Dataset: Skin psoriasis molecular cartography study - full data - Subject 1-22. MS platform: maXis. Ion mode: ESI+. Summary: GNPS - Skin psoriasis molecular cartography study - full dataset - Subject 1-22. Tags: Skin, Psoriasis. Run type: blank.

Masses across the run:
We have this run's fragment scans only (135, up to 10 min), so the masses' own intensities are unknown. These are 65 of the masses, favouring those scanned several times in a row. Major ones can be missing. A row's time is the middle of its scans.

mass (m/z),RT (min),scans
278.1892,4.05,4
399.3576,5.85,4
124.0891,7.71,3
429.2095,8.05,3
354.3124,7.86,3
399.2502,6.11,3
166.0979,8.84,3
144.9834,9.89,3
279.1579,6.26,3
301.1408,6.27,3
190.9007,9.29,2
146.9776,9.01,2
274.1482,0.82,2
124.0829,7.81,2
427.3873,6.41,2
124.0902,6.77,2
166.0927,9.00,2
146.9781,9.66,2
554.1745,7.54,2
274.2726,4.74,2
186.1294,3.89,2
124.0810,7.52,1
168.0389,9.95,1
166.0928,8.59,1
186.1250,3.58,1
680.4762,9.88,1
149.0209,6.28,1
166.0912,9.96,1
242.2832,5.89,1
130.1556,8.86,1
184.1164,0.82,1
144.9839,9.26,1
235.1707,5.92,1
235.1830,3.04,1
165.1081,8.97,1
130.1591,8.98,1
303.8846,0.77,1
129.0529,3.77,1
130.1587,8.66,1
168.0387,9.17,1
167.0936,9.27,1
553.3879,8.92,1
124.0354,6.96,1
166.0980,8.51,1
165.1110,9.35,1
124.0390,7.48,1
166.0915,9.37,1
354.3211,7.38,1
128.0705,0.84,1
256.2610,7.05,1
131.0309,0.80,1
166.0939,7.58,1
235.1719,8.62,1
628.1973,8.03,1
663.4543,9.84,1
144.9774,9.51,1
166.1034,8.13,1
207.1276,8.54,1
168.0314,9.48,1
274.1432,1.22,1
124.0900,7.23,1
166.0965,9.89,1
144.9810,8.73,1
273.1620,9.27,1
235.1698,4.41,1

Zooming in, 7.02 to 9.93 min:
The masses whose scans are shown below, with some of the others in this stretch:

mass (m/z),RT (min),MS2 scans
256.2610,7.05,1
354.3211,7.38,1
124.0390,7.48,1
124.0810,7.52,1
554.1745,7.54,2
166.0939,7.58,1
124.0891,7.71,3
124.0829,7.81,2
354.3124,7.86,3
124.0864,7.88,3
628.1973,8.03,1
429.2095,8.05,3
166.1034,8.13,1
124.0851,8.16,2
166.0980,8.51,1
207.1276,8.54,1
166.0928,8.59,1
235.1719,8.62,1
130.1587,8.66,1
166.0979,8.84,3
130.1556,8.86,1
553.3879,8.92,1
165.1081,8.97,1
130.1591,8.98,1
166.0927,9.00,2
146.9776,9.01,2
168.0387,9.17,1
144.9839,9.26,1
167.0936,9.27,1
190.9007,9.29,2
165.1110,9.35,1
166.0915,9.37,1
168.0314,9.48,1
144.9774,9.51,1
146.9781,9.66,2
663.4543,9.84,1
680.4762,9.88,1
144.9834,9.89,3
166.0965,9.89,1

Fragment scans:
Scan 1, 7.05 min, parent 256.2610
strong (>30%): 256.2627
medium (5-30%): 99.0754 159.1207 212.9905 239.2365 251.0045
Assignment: Best ion formula, uncertain: C16H34NO+. This scan alone may not settle the call.

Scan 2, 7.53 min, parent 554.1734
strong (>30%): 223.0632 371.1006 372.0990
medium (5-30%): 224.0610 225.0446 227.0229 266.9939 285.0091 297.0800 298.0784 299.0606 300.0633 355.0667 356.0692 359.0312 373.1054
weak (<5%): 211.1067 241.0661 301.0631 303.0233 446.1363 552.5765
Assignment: Reads as siloxane background ion.

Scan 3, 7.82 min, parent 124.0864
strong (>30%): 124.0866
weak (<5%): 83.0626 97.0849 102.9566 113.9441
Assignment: Best ion formula, uncertain: C6H10N3+.

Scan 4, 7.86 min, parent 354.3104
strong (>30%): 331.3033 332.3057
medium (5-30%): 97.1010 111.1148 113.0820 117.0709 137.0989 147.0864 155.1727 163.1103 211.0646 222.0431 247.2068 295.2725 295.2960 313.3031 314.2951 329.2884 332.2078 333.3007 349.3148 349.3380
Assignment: By mass alone: 117.0709 C9H9+, 97.1010 C7H13+. No confident formula. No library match.

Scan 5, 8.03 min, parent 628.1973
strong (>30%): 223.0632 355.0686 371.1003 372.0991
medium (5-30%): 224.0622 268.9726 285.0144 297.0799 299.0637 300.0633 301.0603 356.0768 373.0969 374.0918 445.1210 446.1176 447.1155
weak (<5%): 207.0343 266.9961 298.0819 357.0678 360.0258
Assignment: Reads as siloxane background ion.

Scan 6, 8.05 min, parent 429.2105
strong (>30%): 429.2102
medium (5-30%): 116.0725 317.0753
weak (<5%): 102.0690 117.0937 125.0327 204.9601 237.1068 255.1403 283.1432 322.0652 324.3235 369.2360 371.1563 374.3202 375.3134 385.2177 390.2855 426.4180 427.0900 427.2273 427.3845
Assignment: Best ion formula, uncertain: C20H38NaO4S2+. Another ion of the same compound would help confirm this.

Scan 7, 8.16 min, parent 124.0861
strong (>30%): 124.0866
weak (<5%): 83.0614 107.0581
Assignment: Best ion formula, uncertain: C6H10N3+. This scan alone may not settle the call.

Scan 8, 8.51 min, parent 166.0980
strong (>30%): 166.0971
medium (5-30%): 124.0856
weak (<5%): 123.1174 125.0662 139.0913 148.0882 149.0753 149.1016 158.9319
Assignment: Best ion formula, uncertain: C8H12N3O+.
Candidates for C8H11N3O [M+H]+, with the chance of each:
- N-(2,4-diaminophenyl)acetamide, CC(=O)Nc1ccc(N)cc1N (0.09)
- CC(=O)Nc1cc(C)cc(N)n1 (in silico) (0.05)
- not listed (0.86)
Annotated peaks:
- 124.0856: C6H10N3+ loss of C2H2O
- 166.0971: C8H12N3O+ precursor

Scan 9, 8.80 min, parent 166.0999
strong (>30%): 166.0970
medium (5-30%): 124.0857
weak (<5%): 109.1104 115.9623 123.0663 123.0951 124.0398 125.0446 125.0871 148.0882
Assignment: Neutral losses: H2O to 148.0882, HNCO to 123.0951. No confident formula. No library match.

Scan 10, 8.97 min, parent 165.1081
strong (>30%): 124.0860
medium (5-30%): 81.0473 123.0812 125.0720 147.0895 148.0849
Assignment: No confident formula. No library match.

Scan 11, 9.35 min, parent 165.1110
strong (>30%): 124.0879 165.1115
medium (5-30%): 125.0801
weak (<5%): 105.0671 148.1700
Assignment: Best ion formula, uncertain: C6H14N4Na+. This scan alone may not settle the call.
Annotated peaks:
- 124.0879: C6H10N3+
- 165.1115: C6H14N4Na+ precursor

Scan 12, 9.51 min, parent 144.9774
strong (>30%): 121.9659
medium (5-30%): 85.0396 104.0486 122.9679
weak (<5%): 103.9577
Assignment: Reads as inorganic or metal-containing ion.

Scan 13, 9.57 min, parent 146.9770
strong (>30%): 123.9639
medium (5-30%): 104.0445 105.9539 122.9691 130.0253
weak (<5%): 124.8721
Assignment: Reads as inorganic or metal-containing ion. This scan alone may not settle the call.

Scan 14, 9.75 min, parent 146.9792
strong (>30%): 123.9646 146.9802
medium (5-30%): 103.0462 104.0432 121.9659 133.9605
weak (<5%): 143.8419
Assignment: Reads as inorganic or metal-containing ion.

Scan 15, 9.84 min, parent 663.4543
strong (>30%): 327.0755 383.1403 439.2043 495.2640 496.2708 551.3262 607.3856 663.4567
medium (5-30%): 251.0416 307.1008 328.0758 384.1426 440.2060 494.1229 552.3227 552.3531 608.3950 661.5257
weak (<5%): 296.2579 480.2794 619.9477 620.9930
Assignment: [M+H]+ of C42H63O4P, probably Tris(2,4-di-tert-butylphenyl)phosphate, CC(C)(C)c1ccc(OP(=O)(Oc2ccc(C(C)(C)C)cc2C(C)(C)C)Oc2ccc(C(C)(C)C)cc2C(C)(C)C)c(C(C)(C)C)c1. Likely class: Organic phosphoric acids and derivatives.
Candidates for C42H63O4P [M+H]+, with the chance of each:
- Tris(2,4-di-tert-butylphenyl)phosphate, CC(C)(C)c1ccc(OP(=O)(Oc2ccc(C(C)(C)C)cc2C(C)(C)C)Oc2ccc(C(C)(C)C)cc2C(C)(C)C)c(C(C)(C)C)c1 (0.81)
- not listed (0.19)
Annotated peaks:
- 327.0755: C18H16O4P+
- 383.1403: C22H24O4P+
- 439.2043: C26H32O4P+
- 495.2640: C30H40O4P+ loss of C12H24
- 496.2708: C30H41O4P+•
- 551.3262: C34H48O4P+ loss of C8H16
- 608.3950: C38H57O4P+•
- 663.4567: C42H64O4P+ precursor

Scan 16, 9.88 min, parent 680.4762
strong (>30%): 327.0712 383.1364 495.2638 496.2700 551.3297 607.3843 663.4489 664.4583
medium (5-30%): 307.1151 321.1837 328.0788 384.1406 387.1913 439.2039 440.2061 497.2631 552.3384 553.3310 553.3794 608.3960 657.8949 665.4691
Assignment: Comes out with scan 15, and the two masses fit one molecule, C42H63O4P, as [M+H]+ there and [M+NH4]+ here. [M+NH4]+ of C42H63O4P, probably Tris(2,4-di-tert-butylphenyl)phosphate, CC(C)(C)c1ccc(OP(=O)(Oc2ccc(C(C)(C)C)cc2C(C)(C)C)Oc2ccc(C(C)(C)C)cc2C(C)(C)C)c(C(C)(C)C)c1. Likely class: Organic phosphoric acids and derivatives.
Candidates for C42H63O4P [M+NH4]+, with the chance of each:
- Tris(2,4-di-tert-butylphenyl)phosphate, CC(C)(C)c1ccc(OP(=O)(Oc2ccc(C(C)(C)C)cc2C(C)(C)C)Oc2ccc(C(C)(C)C)cc2C(C)(C)C)c(C(C)(C)C)c1 (0.81)
- not listed (0.19)
Annotated peaks:
- 439.2039: C26H32O4P+
- 495.2638: C30H40O4P+ loss of C12H27N
- 496.2700: C30H41O4P+•
- 551.3297: C34H48O4P+ loss of C8H19N
- 552.3384: C34H49O4P+•
- 553.3794: C35H54O3P+ loss of C7H13NO
- 608.3960: C38H57O4P+•
- 663.4489: C42H64O4P+ loss of NH3
- 664.4583: C42H65O4P+•

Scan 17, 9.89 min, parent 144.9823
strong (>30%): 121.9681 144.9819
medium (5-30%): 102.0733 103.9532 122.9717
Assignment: Best ion formula, uncertain: C5H2N2NaS+. This scan alone may not settle the call. Some main peaks are unassigned, so the spectrum may be mixed.

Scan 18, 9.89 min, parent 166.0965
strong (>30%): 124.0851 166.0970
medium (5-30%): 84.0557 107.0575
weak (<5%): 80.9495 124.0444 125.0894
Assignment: Best ion formula, uncertain: C8H12N3O+. This scan alone may not settle the call.

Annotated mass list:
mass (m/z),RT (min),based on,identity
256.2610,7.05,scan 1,tentatively C16H34NO+
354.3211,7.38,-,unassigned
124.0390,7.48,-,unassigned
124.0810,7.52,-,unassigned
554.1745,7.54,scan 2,probably a siloxane background ion
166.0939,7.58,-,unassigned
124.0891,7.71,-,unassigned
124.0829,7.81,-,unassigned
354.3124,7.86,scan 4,unassigned
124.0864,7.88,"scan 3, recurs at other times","tentatively C6H10N3+ (perhaps background, or a peak's tail)"
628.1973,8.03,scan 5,probably a siloxane background ion
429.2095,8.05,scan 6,tentatively C20H38NaO4S2+
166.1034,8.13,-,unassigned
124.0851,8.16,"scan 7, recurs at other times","tentatively C6H10N3+ (perhaps background, or a peak's tail)"
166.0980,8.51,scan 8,tentatively C8H12N3O+
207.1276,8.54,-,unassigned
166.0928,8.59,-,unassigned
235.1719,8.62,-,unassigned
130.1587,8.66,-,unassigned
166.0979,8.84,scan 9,unassigned
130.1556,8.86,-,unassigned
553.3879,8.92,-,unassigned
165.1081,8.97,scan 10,unassigned
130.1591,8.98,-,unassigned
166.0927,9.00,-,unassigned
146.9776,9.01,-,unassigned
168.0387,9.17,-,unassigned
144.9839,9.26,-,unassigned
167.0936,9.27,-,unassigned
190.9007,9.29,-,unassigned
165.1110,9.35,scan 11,tentatively C6H14N4Na+
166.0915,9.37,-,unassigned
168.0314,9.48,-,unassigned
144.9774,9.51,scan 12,probably an inorganic or metal-containing ion
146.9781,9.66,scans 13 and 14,probably an inorganic or metal-containing ion
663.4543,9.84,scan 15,"likely Tris(2,4-di-tert-butylphenyl)phosphate, C42H63O4P [M+H]+, usually a lab contaminant"
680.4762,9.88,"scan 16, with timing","probably [M+NH4]+ of the molecule that gives 663.4543 (likely Tris(2,4-di-tert-butylphenyl)phosphate), usually a lab contaminant"
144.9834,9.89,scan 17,tentatively C5H2N2NaS+ (the spectrum may be mixed)
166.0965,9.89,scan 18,tentatively C8H12N3O+

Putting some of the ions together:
- At 9.84 min, 2 masses probably come from one molecule, likely Tris(2,4-di-tert-butylphenyl)phosphate (C42H63O4P), usually a lab contaminant: 663.4543 [M+H]+ and 680.4762 [M+NH4]+.